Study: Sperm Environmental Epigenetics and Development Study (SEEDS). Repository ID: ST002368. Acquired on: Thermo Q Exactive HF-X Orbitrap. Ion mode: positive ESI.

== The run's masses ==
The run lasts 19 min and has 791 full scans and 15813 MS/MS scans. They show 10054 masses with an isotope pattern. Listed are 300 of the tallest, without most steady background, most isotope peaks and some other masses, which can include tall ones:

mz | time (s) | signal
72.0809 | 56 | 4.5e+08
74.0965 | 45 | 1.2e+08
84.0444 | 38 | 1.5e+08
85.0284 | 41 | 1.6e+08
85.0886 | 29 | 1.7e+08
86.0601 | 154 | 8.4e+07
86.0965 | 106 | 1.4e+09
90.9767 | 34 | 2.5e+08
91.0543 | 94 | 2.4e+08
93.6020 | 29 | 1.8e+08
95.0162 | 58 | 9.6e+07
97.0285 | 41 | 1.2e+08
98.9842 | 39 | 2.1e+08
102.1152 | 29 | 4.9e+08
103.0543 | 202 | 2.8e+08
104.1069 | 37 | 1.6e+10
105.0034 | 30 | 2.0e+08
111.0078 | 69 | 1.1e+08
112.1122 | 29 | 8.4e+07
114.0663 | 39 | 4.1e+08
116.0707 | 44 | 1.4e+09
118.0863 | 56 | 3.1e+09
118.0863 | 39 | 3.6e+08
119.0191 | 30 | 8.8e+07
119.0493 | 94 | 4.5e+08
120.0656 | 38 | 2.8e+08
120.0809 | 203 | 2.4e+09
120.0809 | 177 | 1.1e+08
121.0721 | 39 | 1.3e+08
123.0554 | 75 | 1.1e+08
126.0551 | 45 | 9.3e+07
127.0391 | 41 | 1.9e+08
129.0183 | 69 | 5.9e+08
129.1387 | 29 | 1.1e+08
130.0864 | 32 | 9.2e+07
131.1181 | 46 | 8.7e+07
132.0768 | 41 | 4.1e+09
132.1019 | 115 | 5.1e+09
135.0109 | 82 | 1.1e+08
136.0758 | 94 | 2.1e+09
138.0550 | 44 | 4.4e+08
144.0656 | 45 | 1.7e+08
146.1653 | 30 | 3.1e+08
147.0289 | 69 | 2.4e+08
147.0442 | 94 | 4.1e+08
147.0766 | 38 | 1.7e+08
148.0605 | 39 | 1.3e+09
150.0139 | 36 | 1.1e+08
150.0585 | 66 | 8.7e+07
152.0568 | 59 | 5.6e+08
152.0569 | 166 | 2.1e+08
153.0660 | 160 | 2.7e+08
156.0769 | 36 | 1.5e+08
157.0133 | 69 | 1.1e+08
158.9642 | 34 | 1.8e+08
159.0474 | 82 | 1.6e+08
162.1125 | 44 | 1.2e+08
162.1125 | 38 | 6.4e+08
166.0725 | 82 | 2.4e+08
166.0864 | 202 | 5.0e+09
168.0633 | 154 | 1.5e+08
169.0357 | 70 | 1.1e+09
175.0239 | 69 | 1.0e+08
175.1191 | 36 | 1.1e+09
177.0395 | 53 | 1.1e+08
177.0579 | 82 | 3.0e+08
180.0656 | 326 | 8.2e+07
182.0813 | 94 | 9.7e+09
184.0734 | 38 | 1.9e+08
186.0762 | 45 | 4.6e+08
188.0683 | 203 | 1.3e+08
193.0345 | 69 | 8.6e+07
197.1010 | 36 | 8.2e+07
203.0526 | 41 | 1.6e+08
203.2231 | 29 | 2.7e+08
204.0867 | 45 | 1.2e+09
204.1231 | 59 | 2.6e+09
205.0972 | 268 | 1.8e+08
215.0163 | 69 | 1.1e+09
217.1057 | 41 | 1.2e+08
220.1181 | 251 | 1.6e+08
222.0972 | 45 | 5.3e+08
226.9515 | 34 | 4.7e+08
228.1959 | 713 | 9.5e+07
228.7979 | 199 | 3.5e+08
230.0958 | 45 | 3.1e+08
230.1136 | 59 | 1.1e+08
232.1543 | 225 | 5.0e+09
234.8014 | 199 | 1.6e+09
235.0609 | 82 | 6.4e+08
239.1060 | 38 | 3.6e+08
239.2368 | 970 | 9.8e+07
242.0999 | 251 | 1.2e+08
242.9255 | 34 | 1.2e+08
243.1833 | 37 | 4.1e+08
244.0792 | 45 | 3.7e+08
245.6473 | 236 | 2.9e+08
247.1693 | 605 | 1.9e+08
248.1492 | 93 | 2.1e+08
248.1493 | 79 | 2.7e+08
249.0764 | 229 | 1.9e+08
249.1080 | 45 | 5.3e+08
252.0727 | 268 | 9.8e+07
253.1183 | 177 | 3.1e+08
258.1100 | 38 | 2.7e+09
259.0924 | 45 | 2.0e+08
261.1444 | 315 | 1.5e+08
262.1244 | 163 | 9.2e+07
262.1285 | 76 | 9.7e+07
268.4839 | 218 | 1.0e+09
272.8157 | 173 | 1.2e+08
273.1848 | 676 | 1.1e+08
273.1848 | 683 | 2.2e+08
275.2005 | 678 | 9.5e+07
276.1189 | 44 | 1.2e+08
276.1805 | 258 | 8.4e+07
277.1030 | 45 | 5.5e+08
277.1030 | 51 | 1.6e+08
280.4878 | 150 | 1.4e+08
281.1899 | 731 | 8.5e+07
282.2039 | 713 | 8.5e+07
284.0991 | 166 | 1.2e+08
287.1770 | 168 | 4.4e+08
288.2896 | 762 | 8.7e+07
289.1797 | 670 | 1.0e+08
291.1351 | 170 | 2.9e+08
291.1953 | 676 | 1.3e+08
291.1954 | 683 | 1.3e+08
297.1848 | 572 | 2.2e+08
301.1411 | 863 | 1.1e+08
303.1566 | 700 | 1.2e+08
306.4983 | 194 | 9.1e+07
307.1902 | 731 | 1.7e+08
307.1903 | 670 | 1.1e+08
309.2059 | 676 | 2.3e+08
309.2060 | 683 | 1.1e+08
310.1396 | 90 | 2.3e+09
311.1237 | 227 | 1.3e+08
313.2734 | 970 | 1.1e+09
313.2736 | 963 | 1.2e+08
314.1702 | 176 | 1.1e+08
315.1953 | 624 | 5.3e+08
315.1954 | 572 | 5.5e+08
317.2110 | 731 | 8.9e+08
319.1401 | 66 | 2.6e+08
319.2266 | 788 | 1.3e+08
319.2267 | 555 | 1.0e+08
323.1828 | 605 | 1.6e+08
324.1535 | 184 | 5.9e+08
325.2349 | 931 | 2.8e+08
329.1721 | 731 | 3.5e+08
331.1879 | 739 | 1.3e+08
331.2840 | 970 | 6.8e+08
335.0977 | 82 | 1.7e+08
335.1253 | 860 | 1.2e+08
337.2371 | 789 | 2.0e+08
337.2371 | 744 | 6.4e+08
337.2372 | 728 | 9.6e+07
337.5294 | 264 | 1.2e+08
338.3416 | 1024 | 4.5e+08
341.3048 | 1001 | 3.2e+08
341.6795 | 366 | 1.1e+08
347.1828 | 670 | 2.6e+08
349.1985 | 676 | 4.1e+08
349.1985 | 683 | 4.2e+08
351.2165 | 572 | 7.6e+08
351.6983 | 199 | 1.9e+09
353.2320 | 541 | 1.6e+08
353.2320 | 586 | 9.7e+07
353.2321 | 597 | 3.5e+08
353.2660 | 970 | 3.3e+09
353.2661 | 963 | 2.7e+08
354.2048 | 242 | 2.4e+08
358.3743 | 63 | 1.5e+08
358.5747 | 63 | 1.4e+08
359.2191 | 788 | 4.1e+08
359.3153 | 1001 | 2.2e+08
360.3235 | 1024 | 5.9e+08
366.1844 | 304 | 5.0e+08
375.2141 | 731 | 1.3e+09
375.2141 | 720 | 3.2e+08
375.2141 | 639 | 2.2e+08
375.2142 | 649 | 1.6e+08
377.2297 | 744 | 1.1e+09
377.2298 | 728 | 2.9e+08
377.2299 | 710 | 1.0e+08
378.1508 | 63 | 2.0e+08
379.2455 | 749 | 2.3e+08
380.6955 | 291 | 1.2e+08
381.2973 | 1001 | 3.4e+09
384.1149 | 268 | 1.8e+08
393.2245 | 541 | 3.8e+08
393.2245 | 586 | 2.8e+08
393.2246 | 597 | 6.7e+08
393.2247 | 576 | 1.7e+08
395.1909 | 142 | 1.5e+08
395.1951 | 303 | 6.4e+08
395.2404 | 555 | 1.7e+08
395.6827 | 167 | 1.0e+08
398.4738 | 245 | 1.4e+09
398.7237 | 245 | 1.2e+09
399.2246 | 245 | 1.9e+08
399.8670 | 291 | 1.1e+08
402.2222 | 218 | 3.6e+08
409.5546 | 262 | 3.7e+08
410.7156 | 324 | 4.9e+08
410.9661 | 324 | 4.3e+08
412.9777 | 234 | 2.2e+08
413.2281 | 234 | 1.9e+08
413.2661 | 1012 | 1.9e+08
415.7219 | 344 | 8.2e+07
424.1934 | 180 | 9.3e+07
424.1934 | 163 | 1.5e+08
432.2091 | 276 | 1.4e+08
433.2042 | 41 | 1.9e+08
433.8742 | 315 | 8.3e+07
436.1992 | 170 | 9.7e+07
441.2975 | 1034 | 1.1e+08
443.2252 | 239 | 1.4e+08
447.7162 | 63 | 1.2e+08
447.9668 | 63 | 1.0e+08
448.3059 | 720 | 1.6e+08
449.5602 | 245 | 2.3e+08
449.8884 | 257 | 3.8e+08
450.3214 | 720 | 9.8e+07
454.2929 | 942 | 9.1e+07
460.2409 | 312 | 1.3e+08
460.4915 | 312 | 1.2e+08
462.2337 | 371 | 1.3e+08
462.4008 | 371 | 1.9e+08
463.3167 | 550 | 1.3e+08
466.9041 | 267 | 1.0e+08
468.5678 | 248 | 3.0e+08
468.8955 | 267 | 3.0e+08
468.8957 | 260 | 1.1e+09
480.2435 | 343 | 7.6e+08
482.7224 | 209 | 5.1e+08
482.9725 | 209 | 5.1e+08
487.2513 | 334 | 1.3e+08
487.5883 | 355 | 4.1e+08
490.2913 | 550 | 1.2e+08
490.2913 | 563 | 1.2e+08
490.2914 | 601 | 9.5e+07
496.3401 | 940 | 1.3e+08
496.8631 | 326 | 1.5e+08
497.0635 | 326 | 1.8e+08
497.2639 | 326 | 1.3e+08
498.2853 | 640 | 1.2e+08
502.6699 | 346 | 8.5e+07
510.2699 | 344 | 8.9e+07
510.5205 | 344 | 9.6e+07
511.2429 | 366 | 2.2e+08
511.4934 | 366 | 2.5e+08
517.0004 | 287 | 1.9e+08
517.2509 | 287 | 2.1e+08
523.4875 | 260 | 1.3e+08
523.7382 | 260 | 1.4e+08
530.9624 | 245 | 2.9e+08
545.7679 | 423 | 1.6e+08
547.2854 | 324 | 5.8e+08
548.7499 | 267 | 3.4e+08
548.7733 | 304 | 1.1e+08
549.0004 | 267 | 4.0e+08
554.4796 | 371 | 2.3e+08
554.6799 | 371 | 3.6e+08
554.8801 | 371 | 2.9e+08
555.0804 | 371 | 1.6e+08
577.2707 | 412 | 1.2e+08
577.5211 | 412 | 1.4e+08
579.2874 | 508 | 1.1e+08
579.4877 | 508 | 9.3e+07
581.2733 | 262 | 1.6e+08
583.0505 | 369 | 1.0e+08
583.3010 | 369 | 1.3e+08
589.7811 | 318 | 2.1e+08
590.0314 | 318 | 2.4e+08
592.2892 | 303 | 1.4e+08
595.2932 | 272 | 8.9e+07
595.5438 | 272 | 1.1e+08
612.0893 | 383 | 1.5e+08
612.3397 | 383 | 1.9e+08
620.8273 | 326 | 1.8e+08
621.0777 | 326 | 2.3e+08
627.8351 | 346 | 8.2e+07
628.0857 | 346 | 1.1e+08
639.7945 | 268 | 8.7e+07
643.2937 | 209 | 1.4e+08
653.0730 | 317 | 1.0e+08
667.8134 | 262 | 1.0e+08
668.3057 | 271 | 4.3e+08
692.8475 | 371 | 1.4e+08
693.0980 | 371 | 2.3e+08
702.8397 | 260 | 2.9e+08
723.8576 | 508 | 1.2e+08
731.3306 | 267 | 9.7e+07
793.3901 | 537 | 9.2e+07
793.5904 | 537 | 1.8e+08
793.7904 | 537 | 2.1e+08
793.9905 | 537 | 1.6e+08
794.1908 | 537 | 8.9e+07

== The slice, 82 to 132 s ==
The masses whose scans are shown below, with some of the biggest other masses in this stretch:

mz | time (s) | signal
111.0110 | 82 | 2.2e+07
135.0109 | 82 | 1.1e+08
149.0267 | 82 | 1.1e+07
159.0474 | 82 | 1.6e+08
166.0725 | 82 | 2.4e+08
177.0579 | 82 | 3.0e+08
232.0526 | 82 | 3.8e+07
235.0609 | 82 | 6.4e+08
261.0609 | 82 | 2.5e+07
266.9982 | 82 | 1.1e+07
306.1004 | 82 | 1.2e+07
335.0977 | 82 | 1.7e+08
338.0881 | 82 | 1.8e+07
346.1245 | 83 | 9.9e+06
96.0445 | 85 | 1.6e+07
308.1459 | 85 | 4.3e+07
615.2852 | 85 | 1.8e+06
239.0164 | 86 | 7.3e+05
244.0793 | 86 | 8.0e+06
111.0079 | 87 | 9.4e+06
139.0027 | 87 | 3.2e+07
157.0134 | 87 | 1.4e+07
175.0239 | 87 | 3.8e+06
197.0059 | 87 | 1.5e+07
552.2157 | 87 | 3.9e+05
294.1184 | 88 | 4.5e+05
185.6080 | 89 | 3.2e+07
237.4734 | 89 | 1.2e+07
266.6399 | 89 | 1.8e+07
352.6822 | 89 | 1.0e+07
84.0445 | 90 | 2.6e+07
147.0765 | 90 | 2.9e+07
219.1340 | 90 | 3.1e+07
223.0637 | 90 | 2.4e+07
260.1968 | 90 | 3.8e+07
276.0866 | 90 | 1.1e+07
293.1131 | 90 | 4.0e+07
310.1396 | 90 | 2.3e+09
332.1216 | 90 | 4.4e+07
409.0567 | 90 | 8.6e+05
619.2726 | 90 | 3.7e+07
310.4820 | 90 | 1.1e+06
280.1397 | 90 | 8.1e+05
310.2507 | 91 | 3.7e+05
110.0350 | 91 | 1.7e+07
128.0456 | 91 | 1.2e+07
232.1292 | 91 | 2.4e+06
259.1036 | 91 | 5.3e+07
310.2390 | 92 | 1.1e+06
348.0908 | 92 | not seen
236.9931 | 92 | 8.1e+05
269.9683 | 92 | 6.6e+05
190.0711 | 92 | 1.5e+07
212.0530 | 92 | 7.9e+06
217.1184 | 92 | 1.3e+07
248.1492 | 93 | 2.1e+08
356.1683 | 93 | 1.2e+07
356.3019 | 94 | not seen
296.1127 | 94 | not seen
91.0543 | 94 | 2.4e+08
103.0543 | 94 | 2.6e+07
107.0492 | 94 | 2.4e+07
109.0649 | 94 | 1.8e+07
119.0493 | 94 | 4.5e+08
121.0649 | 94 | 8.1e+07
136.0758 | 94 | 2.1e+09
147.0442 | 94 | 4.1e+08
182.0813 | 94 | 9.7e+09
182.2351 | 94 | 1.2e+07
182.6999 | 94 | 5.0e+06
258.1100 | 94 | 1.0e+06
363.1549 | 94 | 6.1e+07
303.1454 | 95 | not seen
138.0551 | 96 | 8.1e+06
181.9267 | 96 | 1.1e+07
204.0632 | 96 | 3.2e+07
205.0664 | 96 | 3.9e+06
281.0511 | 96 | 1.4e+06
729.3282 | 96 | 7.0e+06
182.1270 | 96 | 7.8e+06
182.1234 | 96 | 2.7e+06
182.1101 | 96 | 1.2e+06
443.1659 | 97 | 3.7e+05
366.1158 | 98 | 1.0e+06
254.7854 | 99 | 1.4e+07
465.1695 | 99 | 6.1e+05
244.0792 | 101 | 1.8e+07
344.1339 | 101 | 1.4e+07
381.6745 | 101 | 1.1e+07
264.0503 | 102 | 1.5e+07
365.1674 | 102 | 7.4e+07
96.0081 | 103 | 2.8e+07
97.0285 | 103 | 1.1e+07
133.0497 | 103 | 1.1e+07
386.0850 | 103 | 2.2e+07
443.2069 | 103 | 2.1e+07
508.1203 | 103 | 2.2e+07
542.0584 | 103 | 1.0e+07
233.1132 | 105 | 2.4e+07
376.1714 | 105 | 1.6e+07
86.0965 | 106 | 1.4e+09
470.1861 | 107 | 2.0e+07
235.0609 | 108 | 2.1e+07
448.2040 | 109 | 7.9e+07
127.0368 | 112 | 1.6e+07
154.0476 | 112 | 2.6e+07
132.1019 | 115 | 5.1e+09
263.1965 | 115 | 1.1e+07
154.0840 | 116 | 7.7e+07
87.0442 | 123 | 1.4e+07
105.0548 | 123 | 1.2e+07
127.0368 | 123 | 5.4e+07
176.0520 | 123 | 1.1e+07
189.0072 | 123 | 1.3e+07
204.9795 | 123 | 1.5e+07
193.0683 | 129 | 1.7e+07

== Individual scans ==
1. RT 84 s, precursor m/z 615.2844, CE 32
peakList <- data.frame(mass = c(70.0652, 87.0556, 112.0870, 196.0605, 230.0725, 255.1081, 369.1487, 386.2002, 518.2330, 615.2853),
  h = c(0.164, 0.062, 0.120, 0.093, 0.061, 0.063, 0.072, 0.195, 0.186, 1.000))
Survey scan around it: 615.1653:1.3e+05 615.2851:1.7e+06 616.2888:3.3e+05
Likely formula C23H38N10O10 ([M+H]+, ion C23H39N10O10+). Estimated probability 1.00.
Assigned peaks:
  70.0652 C4H8N+
  87.0556 C3H7N2O+
  112.0870 C5H10N3+
  196.0605 C9H10NO4+
  369.1487 C9H21N8O8+
  386.2002 C11H28N7O8+
  518.2330 C18H32N9O9+ (loss of C5H7NO)
  615.2853 precursor
Structure candidates for C23H38N10O10 [M+H]+, most likely first:
  0.14 NCC(=O)NC(CCCN=C(N)N)C(=O)NCC(=O)NC(CC(=O)O)C(=O)NC(CC(N)=O)C(=O)N1CCCC1C(=O)O
  0.13 N=C(N)NCCCC(NC(=O)C(N)CC(N)=O)C(=O)NC(CC(=O)O)C(=O)NC(CC(N)=O)C(=O)N1CCCC1C(=O)O (in silico)
  0.73 something else

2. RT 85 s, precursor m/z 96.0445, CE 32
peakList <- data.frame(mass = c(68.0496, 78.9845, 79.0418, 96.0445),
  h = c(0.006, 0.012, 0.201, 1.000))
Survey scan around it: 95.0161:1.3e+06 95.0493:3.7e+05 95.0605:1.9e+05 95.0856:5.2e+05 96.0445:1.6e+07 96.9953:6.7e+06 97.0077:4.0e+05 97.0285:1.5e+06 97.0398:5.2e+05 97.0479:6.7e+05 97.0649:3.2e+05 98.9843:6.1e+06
The ion is C5H6NO+. Possibly formed in the source. Estimated probability 1.00.
Assigned peaks:
  79.0418 C5H5N+•
  96.0445 precursor

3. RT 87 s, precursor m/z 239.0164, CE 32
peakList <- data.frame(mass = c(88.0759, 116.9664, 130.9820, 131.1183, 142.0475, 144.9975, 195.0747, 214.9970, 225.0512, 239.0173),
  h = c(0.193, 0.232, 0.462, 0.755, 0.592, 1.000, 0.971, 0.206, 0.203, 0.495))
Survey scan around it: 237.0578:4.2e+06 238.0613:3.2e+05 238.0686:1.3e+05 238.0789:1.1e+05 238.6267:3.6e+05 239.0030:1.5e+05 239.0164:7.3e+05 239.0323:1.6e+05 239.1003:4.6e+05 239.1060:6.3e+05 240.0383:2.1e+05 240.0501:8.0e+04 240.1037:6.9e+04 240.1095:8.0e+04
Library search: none. Formula: undetermined. The spectrum may be mixed.

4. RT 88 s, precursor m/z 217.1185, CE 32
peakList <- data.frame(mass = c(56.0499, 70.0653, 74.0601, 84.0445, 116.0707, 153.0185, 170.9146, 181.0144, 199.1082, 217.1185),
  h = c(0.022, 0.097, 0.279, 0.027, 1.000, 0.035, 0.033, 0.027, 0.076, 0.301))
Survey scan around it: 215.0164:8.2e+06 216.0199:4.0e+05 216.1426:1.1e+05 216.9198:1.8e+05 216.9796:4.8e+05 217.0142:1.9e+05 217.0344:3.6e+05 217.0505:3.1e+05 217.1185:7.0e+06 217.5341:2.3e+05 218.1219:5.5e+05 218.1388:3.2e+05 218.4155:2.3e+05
Tentative: H-thr-pro-oh (C9H16N2O4, [M+H]+), CC(O)C(N)C(=O)N1CCCC1C(=O)O, or a close isomer.
Assigned peaks:
  56.0499 C3H6N+
  70.0653 C4H8N+
  74.0601 C3H8NO+
  84.0445 C4H6NO+
  116.0707 C5H10NO2+
  199.1082 C9H15N2O3+ (loss of H2O)
  217.1185 precursor

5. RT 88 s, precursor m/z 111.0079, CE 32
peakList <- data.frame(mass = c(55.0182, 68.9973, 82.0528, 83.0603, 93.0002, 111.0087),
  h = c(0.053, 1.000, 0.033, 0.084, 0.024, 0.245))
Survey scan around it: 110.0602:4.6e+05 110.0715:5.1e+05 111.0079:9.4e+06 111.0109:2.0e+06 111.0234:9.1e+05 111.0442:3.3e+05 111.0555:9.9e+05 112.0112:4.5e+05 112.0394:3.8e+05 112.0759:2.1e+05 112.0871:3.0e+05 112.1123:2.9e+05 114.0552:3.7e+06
The ion is C5H3O3+. This scan alone may not settle the call. Estimated probability 0.94.
Assigned peaks:
  55.0182 C3H3O+ (loss of C2O2)
  68.9973 C3HO2+ (loss of C2H2O)
  111.0087 precursor

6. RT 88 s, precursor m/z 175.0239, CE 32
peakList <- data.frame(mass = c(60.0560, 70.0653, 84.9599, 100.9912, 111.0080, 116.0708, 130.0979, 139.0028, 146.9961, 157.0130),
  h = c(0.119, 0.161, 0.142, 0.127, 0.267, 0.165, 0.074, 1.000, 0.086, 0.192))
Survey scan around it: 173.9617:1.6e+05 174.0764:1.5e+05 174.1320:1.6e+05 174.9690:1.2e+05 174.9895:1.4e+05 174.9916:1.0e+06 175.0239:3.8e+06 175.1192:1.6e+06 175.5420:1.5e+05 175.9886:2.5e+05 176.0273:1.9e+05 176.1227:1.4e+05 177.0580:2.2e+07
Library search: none. Formula: undetermined. Neutral losses: H2O to 157.0130, 2 H2O to 139.0028, CH2O2 + H2O to 111.0080. By mass alone: 111.0080 C5H3O3+.

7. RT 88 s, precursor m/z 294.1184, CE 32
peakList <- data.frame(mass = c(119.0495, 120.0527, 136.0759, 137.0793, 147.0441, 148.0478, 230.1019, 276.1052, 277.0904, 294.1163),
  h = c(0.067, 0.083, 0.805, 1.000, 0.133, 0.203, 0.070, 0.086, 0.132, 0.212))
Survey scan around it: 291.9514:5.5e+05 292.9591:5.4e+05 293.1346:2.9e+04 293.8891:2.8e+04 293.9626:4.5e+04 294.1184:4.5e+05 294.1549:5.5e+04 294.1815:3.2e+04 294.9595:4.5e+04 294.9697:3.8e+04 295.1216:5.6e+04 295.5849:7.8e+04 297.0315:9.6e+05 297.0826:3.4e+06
The ion is C11H20NO8+. This scan alone may not settle the call.

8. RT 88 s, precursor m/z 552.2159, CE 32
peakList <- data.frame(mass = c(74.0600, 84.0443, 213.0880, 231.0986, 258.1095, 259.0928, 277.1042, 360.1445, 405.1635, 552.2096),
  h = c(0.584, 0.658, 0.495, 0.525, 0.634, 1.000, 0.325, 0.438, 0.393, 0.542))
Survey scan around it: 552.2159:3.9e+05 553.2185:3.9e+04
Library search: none. Candidate ion formulas, none certain: C29H34N3O6S+ 0.15. By mass alone: 84.0443 C4H6NO+, 74.0600 C3H8NO+. Commonly read as 84.0443 (glutamate or glutamine fragment), though other structures fit.

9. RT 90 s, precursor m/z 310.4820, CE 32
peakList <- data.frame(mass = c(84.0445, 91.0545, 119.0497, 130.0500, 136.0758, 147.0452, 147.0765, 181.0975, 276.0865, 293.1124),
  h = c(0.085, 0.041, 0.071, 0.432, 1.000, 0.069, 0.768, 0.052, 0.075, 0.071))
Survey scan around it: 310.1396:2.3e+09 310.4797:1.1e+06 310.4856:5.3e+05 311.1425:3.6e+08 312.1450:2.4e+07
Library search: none. Formula: undetermined. By mass alone: 84.0445 C4H6NO+. The spectrum may be mixed.

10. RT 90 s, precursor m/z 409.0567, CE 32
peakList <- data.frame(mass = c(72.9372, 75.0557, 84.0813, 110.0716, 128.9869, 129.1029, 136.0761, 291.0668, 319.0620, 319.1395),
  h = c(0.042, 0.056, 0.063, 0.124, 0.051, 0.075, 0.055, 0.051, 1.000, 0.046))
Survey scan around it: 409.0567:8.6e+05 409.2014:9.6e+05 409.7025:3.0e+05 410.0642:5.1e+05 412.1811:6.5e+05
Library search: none. Formula: undetermined. By mass alone: 136.0761 C8H10NO+, 129.1029 C6H13N2O+, 110.0716 C5H8N3+, 84.0813 C5H10N+, 75.0557 C2H7N2O+. The spectrum may be mixed.

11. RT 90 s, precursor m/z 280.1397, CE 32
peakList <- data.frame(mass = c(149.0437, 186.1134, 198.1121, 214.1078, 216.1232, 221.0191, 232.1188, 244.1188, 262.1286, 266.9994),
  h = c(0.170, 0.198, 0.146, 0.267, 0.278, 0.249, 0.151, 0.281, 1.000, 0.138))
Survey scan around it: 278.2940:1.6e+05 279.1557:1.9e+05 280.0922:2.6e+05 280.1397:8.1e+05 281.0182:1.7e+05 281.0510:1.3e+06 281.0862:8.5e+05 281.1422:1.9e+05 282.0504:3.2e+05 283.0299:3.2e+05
Tentatively CC(C)C(NC(C=O)C(O)C(O)C(O)CO)C(=O)O or a related isomer (C11H21NO7, [M+H]+). Estimated probability 0.67. Likely class: Carboxylic acids and derivatives.
Assigned peaks:
  149.0437 C5H9O5+
  186.1134 C9H16NO3+ (loss of C2H6O4)
  198.1121 C10H16NO3+
  214.1078 C10H16NO4+
  216.1232 C10H18NO4+ (loss of CH2O2 + H2O)
  232.1188 C10H18NO5+ (loss of CH4O2)
  244.1188 C11H18NO5+ (loss of 2 H2O)
  262.1286 C11H20NO6+ (loss of H2O)
Structure candidates for C11H21NO7 [M+H]+, most likely first:
  0.20 CC(C)C(NC(C=O)C(O)C(O)C(O)CO)C(=O)O
  0.05 CC(C)C(NCC(=O)C(O)C(O)C(O)CO)C(=O)O
  0.03 N-(1-Deoxy-1-fructosyl)valine, CC(C)C(NCC1(O)OC(CO)C(O)C1O)C(=O)O
  0.72 something else

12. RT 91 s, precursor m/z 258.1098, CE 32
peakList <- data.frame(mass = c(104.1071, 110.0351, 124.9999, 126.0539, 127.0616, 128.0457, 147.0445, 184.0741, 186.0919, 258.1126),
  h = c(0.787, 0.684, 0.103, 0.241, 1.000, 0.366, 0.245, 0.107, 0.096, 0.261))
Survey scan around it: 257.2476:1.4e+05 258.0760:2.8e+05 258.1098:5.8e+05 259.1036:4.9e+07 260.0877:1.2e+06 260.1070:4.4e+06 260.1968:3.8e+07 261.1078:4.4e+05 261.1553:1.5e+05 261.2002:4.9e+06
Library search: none. Formula: undetermined. By mass alone: 110.0351 C4H4N3O+, 104.1071 C5H14NO+. Commonly read as 104.1071 (choline), though other structures fit.

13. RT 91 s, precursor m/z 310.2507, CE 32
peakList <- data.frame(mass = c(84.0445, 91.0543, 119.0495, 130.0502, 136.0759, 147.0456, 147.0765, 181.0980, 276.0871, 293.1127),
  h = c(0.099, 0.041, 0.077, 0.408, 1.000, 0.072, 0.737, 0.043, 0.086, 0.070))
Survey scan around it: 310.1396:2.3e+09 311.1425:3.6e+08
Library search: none. Formula: undetermined. By mass alone: 136.0759 C8H10NO+, 84.0445 C4H6NO+. Commonly read as 136.0759 (tyrosine immonium), though other structures fit. The spectrum may be mixed.

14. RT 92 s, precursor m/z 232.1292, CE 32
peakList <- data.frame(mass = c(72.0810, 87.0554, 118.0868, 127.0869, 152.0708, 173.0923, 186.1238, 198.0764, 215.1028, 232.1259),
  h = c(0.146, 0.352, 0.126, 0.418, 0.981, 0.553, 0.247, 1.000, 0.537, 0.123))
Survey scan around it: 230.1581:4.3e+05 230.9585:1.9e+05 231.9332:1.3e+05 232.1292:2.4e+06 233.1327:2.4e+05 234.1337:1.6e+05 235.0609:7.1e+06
Likely formula C9H17N3O4 ([M+H]+, ion C9H18N3O4+). Estimated probability 0.97.
Assigned peaks:
  72.0810 C4H10N+
  87.0554 C3H7N2O+
  118.0868 C5H12NO2+
  127.0869 C6H11N2O+
  152.0708 C8H10NO2+
  173.0923 C7H13N2O3+ (loss of C2H5NO)
  186.1238 C8H16N3O2+ (loss of CH2O2)
  215.1028 C9H15N2O4+ (loss of NH3)
Structure candidates for C9H17N3O4 [M+H]+, most likely first:
  0.32 Asn-Val, CC(C)C(NC(=O)C(N)CC(N)=O)C(=O)O
  0.68 something else

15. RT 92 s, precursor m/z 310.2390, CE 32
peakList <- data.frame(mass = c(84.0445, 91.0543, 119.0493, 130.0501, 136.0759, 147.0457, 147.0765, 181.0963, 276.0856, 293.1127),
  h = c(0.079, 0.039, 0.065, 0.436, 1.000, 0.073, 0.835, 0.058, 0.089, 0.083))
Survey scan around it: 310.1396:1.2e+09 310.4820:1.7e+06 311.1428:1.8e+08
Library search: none. Formula: undetermined. By mass alone: 136.0759 C8H10NO+, 130.0501 C5H8NO3+, 84.0445 C4H6NO+. Commonly read as 136.0759 (tyrosine immonium), though other structures fit. The spectrum may be mixed.

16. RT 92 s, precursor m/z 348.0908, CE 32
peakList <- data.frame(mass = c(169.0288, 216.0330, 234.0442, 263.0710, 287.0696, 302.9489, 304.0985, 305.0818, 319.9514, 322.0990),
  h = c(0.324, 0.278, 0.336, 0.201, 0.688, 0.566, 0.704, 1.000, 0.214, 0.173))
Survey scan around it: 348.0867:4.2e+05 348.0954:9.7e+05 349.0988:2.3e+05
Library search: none. Formula: undetermined.

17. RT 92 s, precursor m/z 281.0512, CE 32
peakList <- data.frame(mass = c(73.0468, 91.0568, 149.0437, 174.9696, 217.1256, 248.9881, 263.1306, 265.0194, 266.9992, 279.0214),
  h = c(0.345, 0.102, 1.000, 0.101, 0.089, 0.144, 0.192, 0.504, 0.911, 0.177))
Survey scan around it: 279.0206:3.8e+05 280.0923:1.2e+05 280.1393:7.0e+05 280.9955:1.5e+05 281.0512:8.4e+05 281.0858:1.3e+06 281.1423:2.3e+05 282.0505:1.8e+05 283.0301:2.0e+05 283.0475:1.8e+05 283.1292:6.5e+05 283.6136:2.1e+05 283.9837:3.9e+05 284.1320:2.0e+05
Reads as siloxane background ion. Estimated probability 0.95. The spectrum may be mixed.

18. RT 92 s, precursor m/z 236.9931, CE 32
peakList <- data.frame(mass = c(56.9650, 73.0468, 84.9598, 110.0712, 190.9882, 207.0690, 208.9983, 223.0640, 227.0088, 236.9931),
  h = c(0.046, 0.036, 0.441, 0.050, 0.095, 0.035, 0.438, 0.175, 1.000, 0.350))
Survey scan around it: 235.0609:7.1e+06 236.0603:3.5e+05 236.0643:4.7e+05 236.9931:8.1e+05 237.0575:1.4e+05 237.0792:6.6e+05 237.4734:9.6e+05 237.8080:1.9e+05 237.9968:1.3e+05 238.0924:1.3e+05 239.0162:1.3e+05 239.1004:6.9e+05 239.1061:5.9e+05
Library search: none. Formula: undetermined. Neutral losses: CO to 208.9983. The spectrum may be mixed.

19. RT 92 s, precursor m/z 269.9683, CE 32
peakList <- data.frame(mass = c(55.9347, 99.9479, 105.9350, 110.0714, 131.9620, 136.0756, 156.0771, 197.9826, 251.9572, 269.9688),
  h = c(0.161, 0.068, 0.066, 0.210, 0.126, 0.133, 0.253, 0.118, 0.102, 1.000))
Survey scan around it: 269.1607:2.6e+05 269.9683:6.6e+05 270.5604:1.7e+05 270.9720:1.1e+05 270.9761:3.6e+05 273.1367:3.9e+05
Reads as inorganic or metal-containing ion. Estimated probability 0.65.

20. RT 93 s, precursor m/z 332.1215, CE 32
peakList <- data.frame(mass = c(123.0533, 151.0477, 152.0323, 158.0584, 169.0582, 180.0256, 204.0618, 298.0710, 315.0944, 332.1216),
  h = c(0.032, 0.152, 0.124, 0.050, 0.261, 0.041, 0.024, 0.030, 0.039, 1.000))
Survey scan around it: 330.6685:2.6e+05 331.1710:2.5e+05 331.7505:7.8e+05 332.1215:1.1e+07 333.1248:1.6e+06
[M+Na]+ of C14H19N3O5; probably tyrosylglutamine, NC(=O)CCC(NC(=O)C(N)Cc1ccc(O)cc1)C(=O)O or a near isomer. Estimated probability 0.74. Likely class: Carboxylic acids and derivatives.
Assigned peaks:
  123.0533 C4H8N2NaO+
  151.0477 C5H8N2NaO2+
  152.0323 C5H7NNaO3+
  158.0584 C8H9NNaO+
  169.0582 C5H10N2NaO3+
  204.0618 C6H10N3O5+
  315.0944 C14H16N2NaO5+ (loss of NH3)
  332.1216 precursor

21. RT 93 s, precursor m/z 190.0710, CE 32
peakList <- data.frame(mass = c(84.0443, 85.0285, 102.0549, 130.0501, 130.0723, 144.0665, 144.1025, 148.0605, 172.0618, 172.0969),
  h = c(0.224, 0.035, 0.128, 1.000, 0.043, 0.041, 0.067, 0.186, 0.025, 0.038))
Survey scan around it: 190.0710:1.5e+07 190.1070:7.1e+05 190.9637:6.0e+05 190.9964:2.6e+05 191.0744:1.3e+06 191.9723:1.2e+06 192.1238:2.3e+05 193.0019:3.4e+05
[M+H]+, C7H11NO5, CC(=O)NC(CCC(=O)O)C(=O)O, N-acetyl-dl-glutamic acid [level 2] Regioisomers cannot be ruled out by MS2.
Assigned peaks:
  84.0443 C4H6NO+
  102.0549 C4H8NO2+ (loss of C3H4O3)
  130.0501 C5H8NO3+ (loss of C2H4O2)
  144.0665 C6H10NO3+ (loss of CH2O2)
  148.0605 C5H10NO4+ (loss of C2H2O)

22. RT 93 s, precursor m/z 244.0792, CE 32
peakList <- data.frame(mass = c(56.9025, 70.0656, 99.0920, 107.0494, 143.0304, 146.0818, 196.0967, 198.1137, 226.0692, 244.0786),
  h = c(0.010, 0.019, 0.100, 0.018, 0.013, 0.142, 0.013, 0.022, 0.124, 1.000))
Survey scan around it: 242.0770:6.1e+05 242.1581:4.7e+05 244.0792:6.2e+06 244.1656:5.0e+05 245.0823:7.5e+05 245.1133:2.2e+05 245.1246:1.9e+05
Likely formula C8H15NO6 ([M+Na]+, ion C8H15NNaO6+). Estimated probability 0.74.
Assigned peaks:
  70.0656 C4H8N+
  107.0494 C7H7O+
  146.0818 C6H12NO3+ (loss of C2H3NaO3)
  226.0692 C8H13NNaO5+ (loss of H2O)
  244.0786 precursor
Structure candidates for C8H15NO6 [M+Na]+, most likely first:
  0.11 N-acetylglucosamine, CC(=O)NC1C(O)OC(CO)C(O)C1O
  0.89 something else

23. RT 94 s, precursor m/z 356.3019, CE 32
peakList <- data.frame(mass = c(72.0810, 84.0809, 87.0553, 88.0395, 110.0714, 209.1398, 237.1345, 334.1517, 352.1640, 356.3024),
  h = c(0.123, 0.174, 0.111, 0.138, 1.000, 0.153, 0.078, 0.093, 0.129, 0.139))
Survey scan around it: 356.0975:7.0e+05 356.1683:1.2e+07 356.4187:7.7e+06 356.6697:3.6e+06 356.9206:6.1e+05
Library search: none. Candidate ion formulas, none certain: C18H38N5O2+ 0.17. By mass alone: 110.0714 C5H8N3+, 88.0395 C3H6NO2+, 87.0553 C3H7N2O+, 84.0809 C5H10N+, 72.0810 C4H10N+. Commonly read as 110.0714 (histidine immonium), 84.0809 (lysine or pipecolate immonium), though other structures fit.

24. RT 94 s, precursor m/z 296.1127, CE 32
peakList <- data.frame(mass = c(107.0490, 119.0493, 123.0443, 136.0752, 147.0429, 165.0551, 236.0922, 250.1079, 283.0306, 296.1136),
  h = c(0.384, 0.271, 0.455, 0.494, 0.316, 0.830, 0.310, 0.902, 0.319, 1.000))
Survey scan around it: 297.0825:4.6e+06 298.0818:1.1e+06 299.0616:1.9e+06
Likely formula C14H17NO6 ([M+H]+, ion C14H18NO6+). Estimated probability 0.84. Likely class: Carboxylic acids and derivatives.
Assigned peaks:
  107.0490 C7H7O+
  119.0493 C8H7O+
  123.0443 C7H7O2+
  136.0752 C8H10NO+
  165.0551 C9H9O3+
  236.0922 C12H14NO4+ (loss of C2H4O2)
  250.1079 C13H16NO4+ (loss of CH2O2)
  296.1136 precursor
Structure candidates for C14H17NO6 [M+H]+, most likely first:
  0.14 CC(CC(=O)O)C(=O)NC(Cc1ccc(O)cc1)C(=O)O
  0.04 COC(=O)CCC(=O)NC(Cc1ccc(O)cc1)C(=O)O (in silico)
  0.82 something else

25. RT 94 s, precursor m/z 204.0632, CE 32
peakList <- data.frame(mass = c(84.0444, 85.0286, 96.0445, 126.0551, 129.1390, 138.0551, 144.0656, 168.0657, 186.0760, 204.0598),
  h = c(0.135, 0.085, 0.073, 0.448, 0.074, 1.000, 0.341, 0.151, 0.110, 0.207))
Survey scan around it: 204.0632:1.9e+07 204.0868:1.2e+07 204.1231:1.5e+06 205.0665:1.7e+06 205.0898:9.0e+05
Likely Tyrosine, NC(Cc1ccc(O)cc1)C(=O)O (C9H11NO3, [M+Na]+). This ion alone may not settle the call. Estimated probability 0.86.
Assigned peaks:
  84.0444 C4H6NO+
  85.0286 C4H5O2+
  96.0445 C5H6NO+
  126.0551 C6H8NO2+ (loss of C3H3NaO)
  138.0551 C7H8NO2+ (loss of C2H3NaO)
  144.0656 C6H10NO3+ (loss of C3HNa)
  168.0657 C8H10NO3+ (loss of CHNa)

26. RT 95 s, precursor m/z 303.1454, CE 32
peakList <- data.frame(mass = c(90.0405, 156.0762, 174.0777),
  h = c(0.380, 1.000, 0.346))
Tentatively Phe-his, NC(Cc1ccccc1)C(=O)NC(Cc1cnc[nH]1)C(=O)O or a related isomer (C15H18N4O3, [M+H]+). Estimated probability 0.56.
Assigned peaks:
  156.0762 C6H10N3O2+

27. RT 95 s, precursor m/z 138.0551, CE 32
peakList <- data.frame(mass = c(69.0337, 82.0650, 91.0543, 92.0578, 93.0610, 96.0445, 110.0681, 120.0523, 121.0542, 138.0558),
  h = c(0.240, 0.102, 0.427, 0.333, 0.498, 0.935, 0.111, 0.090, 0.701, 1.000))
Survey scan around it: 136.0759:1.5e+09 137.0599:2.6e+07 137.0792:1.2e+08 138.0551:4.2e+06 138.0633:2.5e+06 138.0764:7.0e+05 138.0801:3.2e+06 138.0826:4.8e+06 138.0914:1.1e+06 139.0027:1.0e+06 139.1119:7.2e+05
The ion is C7H8NO2+. Possibly formed in the source. The spectrum may be mixed.

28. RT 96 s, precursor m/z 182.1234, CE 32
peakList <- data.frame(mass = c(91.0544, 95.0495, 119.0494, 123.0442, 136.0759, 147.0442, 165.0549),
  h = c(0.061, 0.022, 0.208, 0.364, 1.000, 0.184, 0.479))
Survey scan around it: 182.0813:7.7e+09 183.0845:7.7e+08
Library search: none. Formula: undetermined. The spectrum may be mixed.

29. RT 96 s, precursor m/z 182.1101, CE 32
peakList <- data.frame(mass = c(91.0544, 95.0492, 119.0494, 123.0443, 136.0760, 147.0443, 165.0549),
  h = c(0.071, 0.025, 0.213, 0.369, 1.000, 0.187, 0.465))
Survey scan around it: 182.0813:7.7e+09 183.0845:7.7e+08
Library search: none. Formula: undetermined. The spectrum may be mixed.

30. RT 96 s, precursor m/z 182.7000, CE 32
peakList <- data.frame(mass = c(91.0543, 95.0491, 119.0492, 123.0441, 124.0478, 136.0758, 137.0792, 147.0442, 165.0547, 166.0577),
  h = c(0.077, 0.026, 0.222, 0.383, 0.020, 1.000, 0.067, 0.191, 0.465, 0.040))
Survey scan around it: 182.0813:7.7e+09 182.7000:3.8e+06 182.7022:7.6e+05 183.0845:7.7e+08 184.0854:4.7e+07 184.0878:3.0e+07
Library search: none. Formula: undetermined. The spectrum may be mixed.

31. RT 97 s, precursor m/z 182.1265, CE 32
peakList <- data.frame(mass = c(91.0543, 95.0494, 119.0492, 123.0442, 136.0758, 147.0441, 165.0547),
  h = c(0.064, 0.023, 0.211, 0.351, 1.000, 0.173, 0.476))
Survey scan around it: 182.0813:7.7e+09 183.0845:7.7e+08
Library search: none. Formula: undetermined. The spectrum may be mixed.

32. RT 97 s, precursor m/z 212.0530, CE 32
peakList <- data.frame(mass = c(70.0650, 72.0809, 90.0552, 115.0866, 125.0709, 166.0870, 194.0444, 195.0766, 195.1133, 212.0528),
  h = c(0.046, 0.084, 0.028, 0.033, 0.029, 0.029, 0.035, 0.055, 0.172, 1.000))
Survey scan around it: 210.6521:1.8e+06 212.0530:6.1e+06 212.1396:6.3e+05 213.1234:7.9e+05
Comes out with scan 21, and the two masses fit one molecule, C7H11NO5, as [M+H]+ there and [M+Na]+ here. The ion is then C7H11NNaO5+.

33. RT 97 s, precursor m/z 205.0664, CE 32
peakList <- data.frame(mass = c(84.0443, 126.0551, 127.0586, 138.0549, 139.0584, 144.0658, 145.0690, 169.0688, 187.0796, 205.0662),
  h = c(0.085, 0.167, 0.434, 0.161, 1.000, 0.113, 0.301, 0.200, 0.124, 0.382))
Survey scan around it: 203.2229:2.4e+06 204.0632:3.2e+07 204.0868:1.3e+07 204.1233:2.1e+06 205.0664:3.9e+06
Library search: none. Formula: undetermined. By mass alone: 144.0658 C6H10NO3+.

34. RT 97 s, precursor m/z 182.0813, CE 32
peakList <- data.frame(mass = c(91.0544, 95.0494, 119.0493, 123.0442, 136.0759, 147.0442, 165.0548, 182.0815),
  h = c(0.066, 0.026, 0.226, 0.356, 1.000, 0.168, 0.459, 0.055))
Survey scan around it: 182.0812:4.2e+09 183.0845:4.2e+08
Comes out with scan 25, and the two masses fit one molecule, C9H11NO3, as [M+Na]+ there and [M+H]+ here. Level 2: Tyrosine | C9H11NO3 | [M+H]+ | NC(Cc1ccc(O)cc1)C(=O)O.
Assigned peaks:
  91.0544 C7H7+ (loss of C2H5NO3)
  95.0494 C6H7O+ (loss of C3H5NO2)
  119.0493 C8H7O+ (loss of CH5NO2)
  123.0442 C7H7O2+ (loss of C2H5NO)
  136.0759 C8H10NO+ (loss of CH2O2)
  147.0442 C9H7O2+ (loss of H2O + NH3)
  165.0548 C9H9O3+ (loss of NH3)
  182.0815 precursor

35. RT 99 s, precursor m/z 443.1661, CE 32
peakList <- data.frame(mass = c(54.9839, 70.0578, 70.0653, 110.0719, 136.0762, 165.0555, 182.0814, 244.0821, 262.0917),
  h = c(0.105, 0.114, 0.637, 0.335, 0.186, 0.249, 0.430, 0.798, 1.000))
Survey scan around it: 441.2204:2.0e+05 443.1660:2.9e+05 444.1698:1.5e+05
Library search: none. Formula: undetermined. By mass alone: 136.0762 C8H10NO+, 70.0653 C4H8N+. Commonly read as 136.0762 (tyrosine immonium), 70.0653 (proline immonium), though other structures fit.

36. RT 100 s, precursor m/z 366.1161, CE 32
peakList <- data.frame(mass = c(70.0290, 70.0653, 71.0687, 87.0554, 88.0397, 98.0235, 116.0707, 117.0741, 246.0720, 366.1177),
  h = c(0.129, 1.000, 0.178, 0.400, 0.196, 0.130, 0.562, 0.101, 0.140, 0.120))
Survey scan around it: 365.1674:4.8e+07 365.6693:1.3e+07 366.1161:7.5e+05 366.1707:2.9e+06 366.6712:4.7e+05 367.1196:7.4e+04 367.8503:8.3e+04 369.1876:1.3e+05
[M+Na]+ of C15H21NO8; probably N-Fructosyl tyrosine, O=C(O)C(Cc1ccc(O)cc1)NCC1(O)OC(CO)C(O)C1O or a near isomer. This ion alone may not settle the call. Estimated probability 0.78. The spectrum may be mixed.
Assigned peaks:
  70.0290 C3H4NO+
  70.0653 C4H8N+
  88.0397 C3H6NO2+
  98.0235 C4H4NO2+
  116.0707 C5H10NO2+
  366.1177 precursor

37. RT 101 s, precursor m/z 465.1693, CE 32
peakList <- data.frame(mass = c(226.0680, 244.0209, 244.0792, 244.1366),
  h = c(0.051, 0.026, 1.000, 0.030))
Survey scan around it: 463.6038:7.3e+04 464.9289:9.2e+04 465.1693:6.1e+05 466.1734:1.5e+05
[2M+Na]+ of C8H15NO6; best candidate, uncertain: N-Acetyl-D-Mannosamine, CC(=O)NC(C=O)C(O)C(O)C(O)CO. This ion alone may not settle the call. Estimated probability 0.61.
Assigned peaks:
  226.0680 C8H13NNaO5+
  244.0792 C8H15NNaO6+

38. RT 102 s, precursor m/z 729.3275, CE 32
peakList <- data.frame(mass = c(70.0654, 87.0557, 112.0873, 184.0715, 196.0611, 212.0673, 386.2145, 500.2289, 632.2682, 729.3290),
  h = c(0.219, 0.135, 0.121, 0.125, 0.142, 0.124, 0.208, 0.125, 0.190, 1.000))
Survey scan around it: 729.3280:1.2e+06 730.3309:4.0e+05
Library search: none. Formula: undetermined. By mass alone: 112.0873 C5H10N3+, 87.0557 C3H7N2O+, 70.0654 C4H8N+. Commonly read as 70.0654 (proline immonium), though other structures fit.

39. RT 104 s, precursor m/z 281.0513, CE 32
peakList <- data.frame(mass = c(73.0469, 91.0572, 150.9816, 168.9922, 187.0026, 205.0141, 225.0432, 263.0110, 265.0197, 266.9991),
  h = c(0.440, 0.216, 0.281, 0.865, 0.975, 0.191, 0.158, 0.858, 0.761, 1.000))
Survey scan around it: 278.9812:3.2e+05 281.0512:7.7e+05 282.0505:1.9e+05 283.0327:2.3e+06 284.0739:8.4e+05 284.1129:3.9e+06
Reads as siloxane background ion. This scan alone may not settle the call. Estimated probability 0.93.

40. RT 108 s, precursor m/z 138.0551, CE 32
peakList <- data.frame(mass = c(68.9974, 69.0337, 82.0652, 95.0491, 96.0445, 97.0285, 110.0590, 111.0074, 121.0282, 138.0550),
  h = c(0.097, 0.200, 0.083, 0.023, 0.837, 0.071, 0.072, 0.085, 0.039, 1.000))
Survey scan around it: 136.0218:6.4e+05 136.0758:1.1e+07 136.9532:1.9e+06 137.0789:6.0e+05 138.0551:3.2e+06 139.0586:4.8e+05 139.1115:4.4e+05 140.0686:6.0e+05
The ion is C7H8NO2+. Possibly formed in the source. Estimated probability 1.00.
Assigned peaks:
  68.9974 C3HO2+ (loss of C4H7N)
  69.0337 C4H5O+ (loss of C3H3NO)
  82.0652 C5H8N+ (loss of C2O2)
  96.0445 C5H6NO+ (loss of C2H2O)
  97.0285 C5H5O2+ (loss of C2H3N)
  121.0282 C7H5O2+ (loss of NH3)
  138.0550 precursor

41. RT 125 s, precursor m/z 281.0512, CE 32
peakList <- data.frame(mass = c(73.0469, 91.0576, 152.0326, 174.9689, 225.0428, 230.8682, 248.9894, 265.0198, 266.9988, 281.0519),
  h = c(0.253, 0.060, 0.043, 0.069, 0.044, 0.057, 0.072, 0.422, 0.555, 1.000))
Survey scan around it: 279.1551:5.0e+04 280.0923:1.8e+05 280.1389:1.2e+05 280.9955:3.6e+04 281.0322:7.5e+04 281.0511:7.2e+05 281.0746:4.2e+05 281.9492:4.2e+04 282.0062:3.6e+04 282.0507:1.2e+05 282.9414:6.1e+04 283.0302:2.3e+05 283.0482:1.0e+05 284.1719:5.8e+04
Reads as siloxane background ion. Estimated probability 0.95.

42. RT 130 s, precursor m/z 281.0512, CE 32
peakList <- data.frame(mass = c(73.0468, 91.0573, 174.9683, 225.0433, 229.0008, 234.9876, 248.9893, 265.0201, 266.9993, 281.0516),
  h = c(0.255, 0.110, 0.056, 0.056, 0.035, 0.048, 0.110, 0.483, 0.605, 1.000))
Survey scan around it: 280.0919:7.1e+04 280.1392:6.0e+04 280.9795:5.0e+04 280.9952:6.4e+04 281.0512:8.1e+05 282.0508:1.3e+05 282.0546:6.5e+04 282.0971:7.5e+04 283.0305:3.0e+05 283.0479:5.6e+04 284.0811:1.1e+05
Reads as siloxane background ion. Estimated probability 0.95.

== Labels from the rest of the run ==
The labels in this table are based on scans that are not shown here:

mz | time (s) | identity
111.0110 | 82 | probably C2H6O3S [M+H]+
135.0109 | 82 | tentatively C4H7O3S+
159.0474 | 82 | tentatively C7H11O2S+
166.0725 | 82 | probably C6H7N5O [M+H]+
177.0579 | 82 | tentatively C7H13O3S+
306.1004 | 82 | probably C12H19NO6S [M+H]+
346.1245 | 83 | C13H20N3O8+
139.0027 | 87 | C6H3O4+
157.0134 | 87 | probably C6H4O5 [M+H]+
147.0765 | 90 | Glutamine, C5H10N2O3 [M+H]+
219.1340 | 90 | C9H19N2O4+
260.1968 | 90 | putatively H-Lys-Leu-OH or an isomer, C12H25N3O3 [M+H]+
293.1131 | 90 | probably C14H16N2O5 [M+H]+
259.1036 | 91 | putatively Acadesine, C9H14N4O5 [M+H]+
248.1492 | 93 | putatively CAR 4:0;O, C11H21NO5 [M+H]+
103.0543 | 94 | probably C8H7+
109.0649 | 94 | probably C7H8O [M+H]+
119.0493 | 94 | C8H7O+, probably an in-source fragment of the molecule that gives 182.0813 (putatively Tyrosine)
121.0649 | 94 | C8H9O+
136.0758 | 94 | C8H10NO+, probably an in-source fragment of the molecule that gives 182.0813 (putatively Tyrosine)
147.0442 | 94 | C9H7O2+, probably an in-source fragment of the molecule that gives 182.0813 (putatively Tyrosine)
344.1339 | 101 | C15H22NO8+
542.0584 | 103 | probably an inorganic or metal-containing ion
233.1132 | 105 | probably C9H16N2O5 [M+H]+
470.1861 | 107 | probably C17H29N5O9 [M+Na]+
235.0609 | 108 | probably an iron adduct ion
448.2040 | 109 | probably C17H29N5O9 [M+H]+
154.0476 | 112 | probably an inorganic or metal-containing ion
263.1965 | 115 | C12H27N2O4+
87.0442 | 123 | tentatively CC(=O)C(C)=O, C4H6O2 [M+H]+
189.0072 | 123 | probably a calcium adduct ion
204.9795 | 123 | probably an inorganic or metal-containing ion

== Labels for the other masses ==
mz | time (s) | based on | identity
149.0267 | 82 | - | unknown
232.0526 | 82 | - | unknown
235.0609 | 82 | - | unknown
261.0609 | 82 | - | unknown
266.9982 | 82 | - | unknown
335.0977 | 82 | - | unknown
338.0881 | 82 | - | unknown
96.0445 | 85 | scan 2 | C5H6NO+
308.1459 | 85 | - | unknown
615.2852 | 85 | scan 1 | probably C23H38N10O10 [M+H]+
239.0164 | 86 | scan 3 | unknown
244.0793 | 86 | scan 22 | probably C8H15NO6 [M+Na]+
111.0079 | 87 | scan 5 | probably C5H3O3+
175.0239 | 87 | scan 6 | unknown
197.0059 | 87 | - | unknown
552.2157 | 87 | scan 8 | unknown
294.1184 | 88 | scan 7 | probably C11H20NO8+
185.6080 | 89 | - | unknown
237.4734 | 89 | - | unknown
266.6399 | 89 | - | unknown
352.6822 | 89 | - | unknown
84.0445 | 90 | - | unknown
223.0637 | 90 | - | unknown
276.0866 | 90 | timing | probably [M+H-NH3]+ of the molecule that gives 293.1131 (C14H16N2O5)
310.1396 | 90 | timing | probably [M+H]+ of the molecule that gives 332.1216 (likely tyrosylglutamine or an isomer)
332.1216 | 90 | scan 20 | likely tyrosylglutamine or an isomer, C14H19N3O5 [M+Na]+
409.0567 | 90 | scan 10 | unknown
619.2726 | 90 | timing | probably [2M+H]+ of the molecule that gives 332.1216 (likely tyrosylglutamine or an isomer)
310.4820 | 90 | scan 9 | unknown
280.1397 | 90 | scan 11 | tentatively CC(C)C(NC(C=O)C(O)C(O)C(O)CO)C(=O)O or an isomer, C11H21NO7 [M+H]+
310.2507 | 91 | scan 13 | unknown
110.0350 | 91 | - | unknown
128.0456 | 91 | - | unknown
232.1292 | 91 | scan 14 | probably C9H17N3O4 [M+H]+
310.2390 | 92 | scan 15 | unknown
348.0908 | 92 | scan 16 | unknown
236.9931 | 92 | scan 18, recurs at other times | unknown (perhaps background, or a peak's tail)
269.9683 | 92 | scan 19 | probably an inorganic or metal-containing ion
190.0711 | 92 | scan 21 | putatively N-acetyl-dl-glutamic acid, C7H11NO5 [M+H]+
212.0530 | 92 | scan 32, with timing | probably [M+Na]+ of the molecule that gives 190.0711 (putatively N-acetyl-dl-glutamic acid)
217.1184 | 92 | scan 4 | tentatively H-thr-pro-oh or an isomer, C9H16N2O4 [M+H]+
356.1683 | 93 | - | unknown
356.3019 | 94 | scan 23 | unknown
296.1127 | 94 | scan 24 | probably C14H17NO6 [M+H]+ (not in the survey scan, so doubtful)
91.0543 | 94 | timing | probably [M+H-H2O]+ of the molecule that gives 109.0649 (C7H8O)
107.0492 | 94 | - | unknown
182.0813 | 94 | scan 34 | putatively Tyrosine, C9H11NO3 [M+H]+
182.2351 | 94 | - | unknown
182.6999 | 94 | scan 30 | unknown
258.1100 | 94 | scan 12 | unknown
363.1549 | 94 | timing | probably [2M+H]+ of the molecule that gives 182.0813 (putatively Tyrosine)
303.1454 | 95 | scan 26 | tentatively Phe-his or an isomer, C15H18N4O3 [M+H]+ (not in the survey scan, so doubtful)
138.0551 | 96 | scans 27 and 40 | probably C7H8NO2+ (the spectrum may be mixed)
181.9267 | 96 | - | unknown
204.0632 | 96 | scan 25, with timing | probably [M+Na]+ of the molecule that gives 182.0813 (putatively Tyrosine)
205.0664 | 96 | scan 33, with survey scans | probably an isotope peak of 204.0632
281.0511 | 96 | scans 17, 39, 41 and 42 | probably a siloxane background ion
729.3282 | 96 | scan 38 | unknown
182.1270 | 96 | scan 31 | unknown
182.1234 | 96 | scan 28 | unknown
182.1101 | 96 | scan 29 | unknown
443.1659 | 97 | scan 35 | unknown
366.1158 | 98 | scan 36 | likely N-Fructosyl tyrosine or an isomer, C15H21NO8 [M+Na]+ (the spectrum may be mixed)
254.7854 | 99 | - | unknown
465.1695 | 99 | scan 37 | tentatively N-Acetyl-D-Mannosamine, C8H15NO6 [2M+Na]+
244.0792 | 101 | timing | probably [M+Na]+ of the molecule that gives 465.1695 (tentatively N-Acetyl-D-Mannosamine)
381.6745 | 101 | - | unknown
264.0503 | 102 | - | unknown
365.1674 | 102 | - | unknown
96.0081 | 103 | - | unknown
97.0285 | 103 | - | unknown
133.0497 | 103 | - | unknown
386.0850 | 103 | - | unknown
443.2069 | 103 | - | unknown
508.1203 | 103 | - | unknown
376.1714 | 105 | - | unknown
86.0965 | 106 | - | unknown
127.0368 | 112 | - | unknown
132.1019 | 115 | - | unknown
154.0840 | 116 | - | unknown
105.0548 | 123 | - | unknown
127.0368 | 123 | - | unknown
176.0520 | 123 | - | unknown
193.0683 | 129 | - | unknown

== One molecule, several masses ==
- At 90 s, 3 masses probably come from one molecule, likely tyrosylglutamine or an isomer (C14H19N3O5): 332.1216 [M+Na]+, 310.1396 [M+H]+ and 619.2726 [2M+H]+.
- At 90 s, 2 masses probably come from one molecule, C14H16N2O5: 293.1131 [M+H]+ and 276.0866 [M+H-NH3]+.
- At 92 s, 2 masses probably come from one molecule, putatively N-acetyl-dl-glutamic acid (C7H11NO5): 190.0711 [M+H]+ and 212.0530 [M+Na]+.
- At 94 s, 6 masses probably come from one molecule, putatively Tyrosine (C9H11NO3): 182.0813 [M+H]+, 204.0632 [M+Na]+, 363.1549 [2M+H]+, 119.0493 fragment, 136.0758 fragment and 147.0442 fragment.
- At 94 s, 2 masses probably come from one molecule, C7H8O: 109.0649 [M+H]+ and 91.0543 [M+H-H2O]+.
- At 99 s, 2 masses probably come from one molecule, tentatively N-Acetyl-D-Mannosamine (C8H15NO6): 465.1695 [2M+Na]+ and 244.0792 [M+Na]+.